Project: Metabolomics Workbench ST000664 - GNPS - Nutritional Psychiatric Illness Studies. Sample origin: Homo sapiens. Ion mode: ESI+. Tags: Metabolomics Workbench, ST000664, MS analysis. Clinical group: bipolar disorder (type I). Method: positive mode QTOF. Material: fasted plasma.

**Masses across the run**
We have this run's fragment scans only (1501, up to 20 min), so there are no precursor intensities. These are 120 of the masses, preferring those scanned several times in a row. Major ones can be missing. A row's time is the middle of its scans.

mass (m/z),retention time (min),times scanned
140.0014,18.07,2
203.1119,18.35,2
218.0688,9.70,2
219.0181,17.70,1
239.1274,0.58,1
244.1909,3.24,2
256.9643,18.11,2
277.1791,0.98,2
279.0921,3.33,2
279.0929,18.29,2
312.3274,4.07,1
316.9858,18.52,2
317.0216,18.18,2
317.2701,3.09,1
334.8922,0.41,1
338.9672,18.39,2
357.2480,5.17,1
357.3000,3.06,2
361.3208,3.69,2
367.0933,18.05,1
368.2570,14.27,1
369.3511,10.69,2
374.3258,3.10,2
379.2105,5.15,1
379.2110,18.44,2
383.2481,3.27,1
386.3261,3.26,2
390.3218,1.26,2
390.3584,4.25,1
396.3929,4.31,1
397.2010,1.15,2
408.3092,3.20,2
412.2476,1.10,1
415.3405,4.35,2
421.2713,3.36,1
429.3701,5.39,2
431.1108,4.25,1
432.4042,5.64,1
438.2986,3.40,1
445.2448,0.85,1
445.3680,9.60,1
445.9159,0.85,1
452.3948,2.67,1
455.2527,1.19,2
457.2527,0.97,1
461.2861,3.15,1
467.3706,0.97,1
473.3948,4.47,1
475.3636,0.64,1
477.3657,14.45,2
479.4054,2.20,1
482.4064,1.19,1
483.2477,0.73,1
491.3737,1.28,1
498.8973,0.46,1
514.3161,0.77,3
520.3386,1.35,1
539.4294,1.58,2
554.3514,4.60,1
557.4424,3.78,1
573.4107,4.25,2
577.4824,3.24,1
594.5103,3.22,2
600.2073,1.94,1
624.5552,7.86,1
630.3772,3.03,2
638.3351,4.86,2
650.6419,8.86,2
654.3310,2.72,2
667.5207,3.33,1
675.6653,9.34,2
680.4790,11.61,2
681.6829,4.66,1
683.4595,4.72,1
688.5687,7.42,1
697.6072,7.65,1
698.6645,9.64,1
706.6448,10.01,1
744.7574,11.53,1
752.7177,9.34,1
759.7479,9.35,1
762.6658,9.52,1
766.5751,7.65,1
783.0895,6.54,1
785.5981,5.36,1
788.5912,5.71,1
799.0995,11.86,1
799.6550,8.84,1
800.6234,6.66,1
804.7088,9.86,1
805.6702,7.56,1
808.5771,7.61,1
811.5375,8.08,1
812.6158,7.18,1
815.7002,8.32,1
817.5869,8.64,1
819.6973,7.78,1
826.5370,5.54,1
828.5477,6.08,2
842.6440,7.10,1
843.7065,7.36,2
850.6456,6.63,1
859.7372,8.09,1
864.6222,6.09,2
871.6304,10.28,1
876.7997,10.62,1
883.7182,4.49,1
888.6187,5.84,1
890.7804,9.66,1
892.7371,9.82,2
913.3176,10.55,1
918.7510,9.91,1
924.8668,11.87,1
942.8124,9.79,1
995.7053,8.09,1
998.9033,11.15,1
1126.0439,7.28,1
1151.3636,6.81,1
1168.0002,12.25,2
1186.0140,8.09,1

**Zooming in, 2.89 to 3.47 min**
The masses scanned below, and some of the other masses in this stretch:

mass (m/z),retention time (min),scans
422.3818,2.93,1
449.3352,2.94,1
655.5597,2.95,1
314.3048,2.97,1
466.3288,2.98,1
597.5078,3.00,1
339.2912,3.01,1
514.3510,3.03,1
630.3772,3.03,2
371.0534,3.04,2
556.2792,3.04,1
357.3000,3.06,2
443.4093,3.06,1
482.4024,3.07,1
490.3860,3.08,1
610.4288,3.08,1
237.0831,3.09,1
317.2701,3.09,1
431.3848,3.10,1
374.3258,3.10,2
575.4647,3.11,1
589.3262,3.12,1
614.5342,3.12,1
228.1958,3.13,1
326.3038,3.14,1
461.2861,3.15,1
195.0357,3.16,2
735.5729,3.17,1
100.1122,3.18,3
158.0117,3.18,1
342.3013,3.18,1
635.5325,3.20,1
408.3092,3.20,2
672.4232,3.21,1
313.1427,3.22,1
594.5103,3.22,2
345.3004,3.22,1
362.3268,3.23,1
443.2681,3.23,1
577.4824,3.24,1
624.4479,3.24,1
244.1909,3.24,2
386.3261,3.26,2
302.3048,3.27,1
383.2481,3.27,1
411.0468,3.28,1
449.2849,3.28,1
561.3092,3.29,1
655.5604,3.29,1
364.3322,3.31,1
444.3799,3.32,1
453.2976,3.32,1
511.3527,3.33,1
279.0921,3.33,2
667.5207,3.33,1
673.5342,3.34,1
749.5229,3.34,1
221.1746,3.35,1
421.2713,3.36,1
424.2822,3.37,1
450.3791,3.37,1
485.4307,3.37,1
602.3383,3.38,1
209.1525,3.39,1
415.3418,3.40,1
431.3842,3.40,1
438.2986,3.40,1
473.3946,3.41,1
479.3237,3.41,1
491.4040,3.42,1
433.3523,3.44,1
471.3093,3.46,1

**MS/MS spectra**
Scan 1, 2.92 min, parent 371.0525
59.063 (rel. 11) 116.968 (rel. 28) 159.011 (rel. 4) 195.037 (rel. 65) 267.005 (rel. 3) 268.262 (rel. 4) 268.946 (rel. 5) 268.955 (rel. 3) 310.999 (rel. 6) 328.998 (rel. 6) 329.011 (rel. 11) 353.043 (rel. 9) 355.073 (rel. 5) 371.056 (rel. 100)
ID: Likely metal adduct ion. This scan alone may not settle the call. Estimated probability 0.72.

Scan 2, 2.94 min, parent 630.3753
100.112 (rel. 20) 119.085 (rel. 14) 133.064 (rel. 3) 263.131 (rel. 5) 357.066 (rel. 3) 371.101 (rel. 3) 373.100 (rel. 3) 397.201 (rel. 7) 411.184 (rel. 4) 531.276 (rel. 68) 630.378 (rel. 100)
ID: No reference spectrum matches. No confident formula. By mass alone: 119.085 C9H11+, 100.112 C6H14N+.

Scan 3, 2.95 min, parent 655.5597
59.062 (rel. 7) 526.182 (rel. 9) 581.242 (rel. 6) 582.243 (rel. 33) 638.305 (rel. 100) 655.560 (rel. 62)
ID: Tentative composition C38H75N2O6+. Another ion of the same compound would help confirm this. Much of the strong signal is not assigned to this ion.

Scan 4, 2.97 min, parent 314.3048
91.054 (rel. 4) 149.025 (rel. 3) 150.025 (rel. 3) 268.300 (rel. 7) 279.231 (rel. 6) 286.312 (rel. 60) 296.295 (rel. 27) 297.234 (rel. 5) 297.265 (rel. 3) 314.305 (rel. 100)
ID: Likely formula C19H39NO2 ([M+H]+, ion C19H40NO2+). Estimated probability 0.80.
Peak assignments:
- 314.305 precursor
- 296.295 C19H38NO+ (H2O lost)
- 286.312 C18H40NO+ (CO lost)
- 268.300 C18H38N+ (CH2O2 lost)
- 91.054 C7H7+

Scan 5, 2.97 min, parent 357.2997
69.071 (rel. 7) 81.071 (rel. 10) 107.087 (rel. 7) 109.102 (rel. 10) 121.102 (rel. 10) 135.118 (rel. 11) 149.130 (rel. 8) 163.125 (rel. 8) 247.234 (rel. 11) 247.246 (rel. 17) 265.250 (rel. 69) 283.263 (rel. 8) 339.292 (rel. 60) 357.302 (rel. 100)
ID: Ion formula C21H41O4+; adduct and structure open.

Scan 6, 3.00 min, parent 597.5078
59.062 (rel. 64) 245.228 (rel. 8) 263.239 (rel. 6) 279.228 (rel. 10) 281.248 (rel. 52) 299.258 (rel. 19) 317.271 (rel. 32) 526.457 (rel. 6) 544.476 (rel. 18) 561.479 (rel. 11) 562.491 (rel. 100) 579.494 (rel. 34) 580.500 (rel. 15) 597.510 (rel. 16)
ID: Tentative composition C36H69O6+. The call may need more than this one scan.

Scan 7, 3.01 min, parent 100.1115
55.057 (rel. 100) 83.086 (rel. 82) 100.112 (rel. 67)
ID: Ion formula C6H14N+; adduct and structure open. This scan alone may not settle the call.

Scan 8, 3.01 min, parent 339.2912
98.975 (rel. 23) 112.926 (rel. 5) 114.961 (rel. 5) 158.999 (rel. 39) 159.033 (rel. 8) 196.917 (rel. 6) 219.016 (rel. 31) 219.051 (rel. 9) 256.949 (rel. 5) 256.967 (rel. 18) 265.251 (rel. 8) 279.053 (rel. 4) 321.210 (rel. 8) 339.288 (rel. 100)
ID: Tentative composition C21H39O3+. This scan alone may not settle the call.

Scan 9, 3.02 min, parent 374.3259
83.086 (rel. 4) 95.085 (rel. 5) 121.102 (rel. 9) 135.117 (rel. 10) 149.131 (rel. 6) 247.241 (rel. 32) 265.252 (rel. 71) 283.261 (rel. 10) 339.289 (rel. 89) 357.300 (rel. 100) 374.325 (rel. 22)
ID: Lipid MG 18:1 (C21H40O4, [M+NH4]+); chains and positions are not fixed. Estimated probability 0.91.
Peak assignments:
- 374.325 precursor
- 357.300 C21H41O4+ (NH3 lost)
- 339.289 C21H39O3+ (H2O + NH3 lost)
- 265.252 C18H33O+
- 247.241 C18H31+
- 135.117 C10H15+
- 121.102 C9H13+
- 95.085 C7H11+
- 83.086 C6H11+

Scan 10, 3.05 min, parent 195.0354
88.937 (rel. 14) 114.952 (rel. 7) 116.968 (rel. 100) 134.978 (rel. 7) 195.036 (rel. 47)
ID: Likely inorganic or metal-containing ion. Estimated probability 0.80.

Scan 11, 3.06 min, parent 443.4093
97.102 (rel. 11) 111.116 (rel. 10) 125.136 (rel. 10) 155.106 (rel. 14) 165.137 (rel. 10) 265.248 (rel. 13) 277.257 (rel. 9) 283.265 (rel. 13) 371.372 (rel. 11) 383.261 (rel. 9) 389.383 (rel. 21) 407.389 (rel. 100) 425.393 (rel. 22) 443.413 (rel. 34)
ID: Tentative composition C27H55O4+. Estimated probability 0.79.
Peak assignments:
- 443.413 precursor
- 407.389 C27H51O2+ (2 H2O lost)
- 283.265 C18H35O2+ (C9H20O2 lost)
- 111.116 C8H15+
- 97.102 C7H13+

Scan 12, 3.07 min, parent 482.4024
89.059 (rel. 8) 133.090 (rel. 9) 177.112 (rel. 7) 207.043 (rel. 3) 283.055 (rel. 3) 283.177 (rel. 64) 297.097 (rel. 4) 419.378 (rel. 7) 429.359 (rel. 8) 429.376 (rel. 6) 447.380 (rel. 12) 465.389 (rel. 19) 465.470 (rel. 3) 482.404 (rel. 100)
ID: Likely formula C25H52O7 ([M+NH4]+, ion C25H56NO7+). This scan alone may not settle the call. Estimated probability 0.85.
Peak assignments:
- 482.404 precursor
- 429.359 C25H49O5+ (2 H2O + NH3 lost)
- 283.177 C12H27O7+ (C13H29N lost)
Structure candidates for C25H52O7 [M+NH4]+, most likely first:
- CCCCCCCCCCCCCOCCOCCOCCOCCOCCOCCO (0.16)
- CCCCCCCCCCCC(C)OCCOCCOCCOCCOCCOCCO (in silico) (0.04)
- something else (0.80)

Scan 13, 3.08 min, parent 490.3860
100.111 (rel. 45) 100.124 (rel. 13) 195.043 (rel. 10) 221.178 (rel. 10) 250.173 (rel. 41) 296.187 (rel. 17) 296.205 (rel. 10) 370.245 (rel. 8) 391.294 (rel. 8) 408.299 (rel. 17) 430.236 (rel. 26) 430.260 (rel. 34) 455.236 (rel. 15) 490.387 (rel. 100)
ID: Tentative composition C30H52NO4+. This scan alone may not settle the call.

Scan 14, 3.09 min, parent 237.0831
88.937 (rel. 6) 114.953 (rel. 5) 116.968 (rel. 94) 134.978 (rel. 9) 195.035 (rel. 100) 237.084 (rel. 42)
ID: Likely inorganic or metal-containing ion. Estimated probability 0.93.

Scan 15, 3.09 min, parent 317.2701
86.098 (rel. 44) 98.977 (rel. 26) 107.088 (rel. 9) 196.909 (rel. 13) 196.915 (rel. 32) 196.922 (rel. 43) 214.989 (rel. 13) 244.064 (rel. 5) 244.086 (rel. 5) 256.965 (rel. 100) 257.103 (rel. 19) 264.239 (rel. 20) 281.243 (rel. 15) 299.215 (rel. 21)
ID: Tentative composition C18H37O4+. This scan alone may not settle the call. Much of the strong signal is not assigned to this ion.

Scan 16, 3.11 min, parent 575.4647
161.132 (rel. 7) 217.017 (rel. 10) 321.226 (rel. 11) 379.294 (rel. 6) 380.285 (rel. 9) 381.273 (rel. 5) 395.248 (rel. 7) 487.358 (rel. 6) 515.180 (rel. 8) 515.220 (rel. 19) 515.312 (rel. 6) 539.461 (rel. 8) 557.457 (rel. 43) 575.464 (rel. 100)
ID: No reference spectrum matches. No confident formula. Mass differences fit H2O to 557.457.

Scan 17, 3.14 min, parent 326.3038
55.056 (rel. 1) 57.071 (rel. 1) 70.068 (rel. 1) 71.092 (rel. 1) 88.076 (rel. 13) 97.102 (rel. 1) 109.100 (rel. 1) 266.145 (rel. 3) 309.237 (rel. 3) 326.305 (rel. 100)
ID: Ion formula C20H40NO2+; adduct and structure open. This scan alone may not settle the call. Estimated probability 0.95.
Peak assignments:
- 326.305 precursor
- 109.100 C8H13+
- 97.102 C7H13+
- 88.076 C4H10NO+

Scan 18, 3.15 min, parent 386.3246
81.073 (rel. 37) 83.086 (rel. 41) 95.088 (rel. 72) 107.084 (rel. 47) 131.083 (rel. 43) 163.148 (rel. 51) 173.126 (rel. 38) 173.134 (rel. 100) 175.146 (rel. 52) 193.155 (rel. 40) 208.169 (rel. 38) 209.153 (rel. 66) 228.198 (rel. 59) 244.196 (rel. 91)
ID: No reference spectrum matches. No confident formula. By mass alone: 163.148 C12H19+, 83.086 C6H11+.

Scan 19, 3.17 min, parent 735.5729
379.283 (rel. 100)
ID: Elutes with scan 9, and together they fit one molecule, C21H40O4, as [M+NH4]+ there and [2M+Na]+ here. So this ion is probably C42H80NaO8+.

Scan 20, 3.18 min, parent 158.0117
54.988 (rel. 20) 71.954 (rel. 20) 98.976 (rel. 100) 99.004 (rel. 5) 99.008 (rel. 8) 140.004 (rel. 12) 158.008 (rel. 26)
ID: Likely inorganic or metal-containing ion. Estimated probability 0.80.

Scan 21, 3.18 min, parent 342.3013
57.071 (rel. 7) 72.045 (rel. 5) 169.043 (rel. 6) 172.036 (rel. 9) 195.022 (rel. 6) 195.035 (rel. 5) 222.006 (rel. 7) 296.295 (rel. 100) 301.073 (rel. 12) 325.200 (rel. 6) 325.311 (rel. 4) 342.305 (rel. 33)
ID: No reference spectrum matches. Tentative formulas, best first: C20H40NO3+, score 0.82. The first would be C20H39NO3 as [M+H]+. If C20H40NO3+: assigned ions: 296.295 C19H38NO+, 72.045 C3H6NO+, 57.071 C4H9+. Mass differences fit CH2O2 to 296.295.

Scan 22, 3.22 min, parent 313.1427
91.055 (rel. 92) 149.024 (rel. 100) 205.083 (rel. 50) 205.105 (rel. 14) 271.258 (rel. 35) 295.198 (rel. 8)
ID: [M+H]+ of C19H20O4; probably Benzyl butyl phthalate, CCCCOC(=O)c1ccccc1C(=O)OCc1ccccc1 or a near isomer. Estimated probability 0.79. Likely class: Benzene and substituted derivatives.
Peak assignments:
- 149.024 C8H5O3+ (C11H16O lost)
- 91.055 C7H7+
Structure candidates for C19H20O4 [M+H]+, most likely first:
- Benzyl butyl phthalate, CCCCOC(=O)c1ccccc1C(=O)OCc1ccccc1 (0.45)
- something else (0.55)

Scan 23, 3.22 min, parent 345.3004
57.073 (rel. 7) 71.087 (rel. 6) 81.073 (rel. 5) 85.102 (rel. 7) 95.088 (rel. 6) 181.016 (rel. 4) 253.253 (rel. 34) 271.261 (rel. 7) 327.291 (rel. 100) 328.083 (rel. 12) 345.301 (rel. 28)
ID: A weak lead: MG 17:0, C20H40O4, [M+H]+. This scan alone may not settle the call. Estimated probability 0.65.
Peak assignments:
- 345.301 precursor
- 327.291 C20H39O3+ (H2O lost)
- 253.253 C17H33O+ (C3H8O3 lost)
- 85.102 C6H13+

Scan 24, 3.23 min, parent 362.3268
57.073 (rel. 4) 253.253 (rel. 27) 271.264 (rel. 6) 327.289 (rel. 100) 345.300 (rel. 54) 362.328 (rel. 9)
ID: Comes out with scan 23, and together they fit one molecule, C20H40O4, as [M+H]+ there and [M+NH4]+ here. Probably MG 17:0, C20H40O4, as [M+NH4]+. Estimated probability 0.83.
Peak assignments:
- 362.328 precursor
- 345.300 C20H41O4+ (NH3 lost)
- 327.289 C20H39O3+ (H2O + NH3 lost)
- 271.264 C17H35O2+ (C3H9NO2 lost)
- 253.253 C17H33O+

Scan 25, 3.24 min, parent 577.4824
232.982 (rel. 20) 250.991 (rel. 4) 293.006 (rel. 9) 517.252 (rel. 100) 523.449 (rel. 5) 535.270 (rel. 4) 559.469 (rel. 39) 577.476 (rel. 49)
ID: Tentative composition C36H65O5+. This scan alone may not settle the call. Much of the strong signal is not assigned to this ion.

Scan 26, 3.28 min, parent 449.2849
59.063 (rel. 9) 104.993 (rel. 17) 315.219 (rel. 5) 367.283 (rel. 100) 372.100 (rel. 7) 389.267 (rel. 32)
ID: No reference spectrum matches. Tentative formulas, best first: C21H41N2O8+, score 0.23. Mass differences fit C2H4O2 to 389.267.

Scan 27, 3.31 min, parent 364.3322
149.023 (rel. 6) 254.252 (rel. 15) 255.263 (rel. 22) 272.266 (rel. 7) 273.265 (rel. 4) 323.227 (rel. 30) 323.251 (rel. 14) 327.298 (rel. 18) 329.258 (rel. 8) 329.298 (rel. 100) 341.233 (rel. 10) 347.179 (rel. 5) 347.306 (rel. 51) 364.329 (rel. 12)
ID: Tentative composition C20H47NO2P+. Another ion of the same compound would help confirm this. Estimated probability 0.54.
Peak assignments:
- 347.306 C20H44O2P+ (NH3 lost)

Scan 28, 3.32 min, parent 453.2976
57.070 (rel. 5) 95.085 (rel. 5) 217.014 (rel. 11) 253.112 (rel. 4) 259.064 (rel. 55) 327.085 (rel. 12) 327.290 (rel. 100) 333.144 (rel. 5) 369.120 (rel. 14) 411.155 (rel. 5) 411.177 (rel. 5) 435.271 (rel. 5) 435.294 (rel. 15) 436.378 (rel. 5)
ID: Tentative composition C22H46O7P+. This scan alone may not settle the call.

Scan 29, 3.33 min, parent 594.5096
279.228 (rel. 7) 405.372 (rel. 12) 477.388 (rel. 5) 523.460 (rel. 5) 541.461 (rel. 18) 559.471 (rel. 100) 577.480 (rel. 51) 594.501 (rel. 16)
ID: Likely formula C36H64O5 ([M+NH4]+, ion C36H68NO5+). Estimated probability 0.85.
Peak assignments:
- 559.471 C36H63O4+ (H2O + NH3 lost)
- 541.461 C36H61O3+ (2 H2O + NH3 lost)
- 405.372 C27H49O2+ (C9H19NO3 lost)

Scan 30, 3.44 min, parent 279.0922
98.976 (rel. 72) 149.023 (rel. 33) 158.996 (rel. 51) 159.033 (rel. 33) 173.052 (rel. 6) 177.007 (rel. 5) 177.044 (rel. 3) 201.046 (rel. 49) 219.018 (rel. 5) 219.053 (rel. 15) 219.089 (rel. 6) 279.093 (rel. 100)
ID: Ion formula C18H16OP+; adduct and structure open. Much of the strong signal is not assigned to this ion.

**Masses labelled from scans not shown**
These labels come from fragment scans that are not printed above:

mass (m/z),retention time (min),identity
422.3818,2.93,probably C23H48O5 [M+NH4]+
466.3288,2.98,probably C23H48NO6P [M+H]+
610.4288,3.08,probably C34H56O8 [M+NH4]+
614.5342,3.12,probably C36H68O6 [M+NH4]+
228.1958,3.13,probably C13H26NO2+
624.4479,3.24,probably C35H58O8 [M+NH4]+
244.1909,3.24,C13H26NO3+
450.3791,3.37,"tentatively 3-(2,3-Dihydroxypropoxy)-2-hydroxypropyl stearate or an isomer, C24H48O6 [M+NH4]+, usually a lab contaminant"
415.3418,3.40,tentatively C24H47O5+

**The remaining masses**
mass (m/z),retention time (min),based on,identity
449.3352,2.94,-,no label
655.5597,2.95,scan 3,tentatively C38H75N2O6+ (the spectrum may be mixed)
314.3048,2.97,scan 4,probably C19H39NO2 [M+H]+
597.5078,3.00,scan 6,tentatively C36H69O6+
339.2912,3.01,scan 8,tentatively C21H39O3+
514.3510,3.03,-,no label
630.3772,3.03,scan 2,no label
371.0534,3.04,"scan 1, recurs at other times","probably a metal adduct ion (perhaps background, or a peak's tail)"
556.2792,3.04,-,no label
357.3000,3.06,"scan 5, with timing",probably [M+H]+ of the molecule that gives 374.3258 (MG 18:1)
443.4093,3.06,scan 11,tentatively C27H55O4+
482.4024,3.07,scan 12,probably C25H52O7 [M+NH4]+
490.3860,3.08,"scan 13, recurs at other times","tentatively C30H52NO4+ (perhaps background, or a peak's tail)"
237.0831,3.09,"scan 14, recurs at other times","probably an inorganic or metal-containing ion (perhaps background, or a peak's tail)"
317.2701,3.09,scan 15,tentatively C18H37O4+ (the spectrum may be mixed)
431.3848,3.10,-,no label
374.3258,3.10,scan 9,"MG 18:1, C21H40O4 [M+NH4]+"
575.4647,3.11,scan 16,no label
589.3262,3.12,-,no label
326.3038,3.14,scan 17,probably C20H40NO2+
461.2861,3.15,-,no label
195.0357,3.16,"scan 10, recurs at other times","probably an inorganic or metal-containing ion (perhaps background, or a peak's tail)"
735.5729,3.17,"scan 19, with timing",probably [2M+Na]+ of the molecule that gives 374.3258 (MG 18:1)
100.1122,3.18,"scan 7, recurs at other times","probably C6H14N+ (perhaps background, or a peak's tail)"
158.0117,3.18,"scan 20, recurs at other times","probably an inorganic or metal-containing ion (perhaps background, or a peak's tail)"
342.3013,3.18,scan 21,no label
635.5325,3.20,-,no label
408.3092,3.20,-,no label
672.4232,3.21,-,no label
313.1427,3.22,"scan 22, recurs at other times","likely Benzyl butyl phthalate or an isomer, C19H20O4 [M+H]+, usually a lab contaminant (perhaps background, or a peak's tail)"
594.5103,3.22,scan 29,probably C36H64O5 [M+NH4]+
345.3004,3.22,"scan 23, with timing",probably [M+H]+ of the molecule that gives 362.3268 (likely MG 17:0)
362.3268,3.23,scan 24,"likely MG 17:0, C20H40O4 [M+NH4]+"
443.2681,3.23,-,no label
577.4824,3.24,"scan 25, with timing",probably [M+H]+ of the molecule that gives 594.5103 (C36H64O5)
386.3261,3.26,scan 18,no label
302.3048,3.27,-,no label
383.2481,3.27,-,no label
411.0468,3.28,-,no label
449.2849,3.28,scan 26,no label
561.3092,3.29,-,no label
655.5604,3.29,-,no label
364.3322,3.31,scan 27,tentatively C20H47NO2P+
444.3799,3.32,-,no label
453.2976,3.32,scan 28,tentatively C22H46O7P+
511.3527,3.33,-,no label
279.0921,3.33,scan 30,probably C18H16OP+ (the spectrum may be mixed)
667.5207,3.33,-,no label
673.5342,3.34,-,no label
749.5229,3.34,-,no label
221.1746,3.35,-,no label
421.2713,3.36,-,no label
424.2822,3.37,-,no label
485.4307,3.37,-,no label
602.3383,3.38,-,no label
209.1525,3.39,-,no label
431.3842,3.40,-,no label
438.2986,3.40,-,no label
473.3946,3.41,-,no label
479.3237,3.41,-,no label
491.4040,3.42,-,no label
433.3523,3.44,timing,"probably [M+H]+ of the molecule that gives 450.3791 (C24H48O6), usually a lab contaminant"
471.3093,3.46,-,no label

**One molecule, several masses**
- At 3.10 min, 3 masses probably come from one molecule, MG 18:1 (C21H40O4): 374.3258 [M+NH4]+, 357.3000 [M+H]+ and 735.5729 [2M+Na]+.
- At 3.22 min, 2 masses probably come from one molecule, C36H64O5: 594.5103 [M+NH4]+ and 577.4824 [M+H]+.
- At 3.23 min, 2 masses probably come from one molecule, likely MG 17:0 (C20H40O4): 362.3268 [M+NH4]+ and 345.3004 [M+H]+.
- At 3.37 min, 2 masses probably come from one molecule, tentatively 3-(2,3-Dihydroxypropoxy)-2-hydroxypropyl stearate or an isomer (C24H48O6), usually a lab contaminant: 450.3791 [M+NH4]+ and 433.3523 [M+H]+.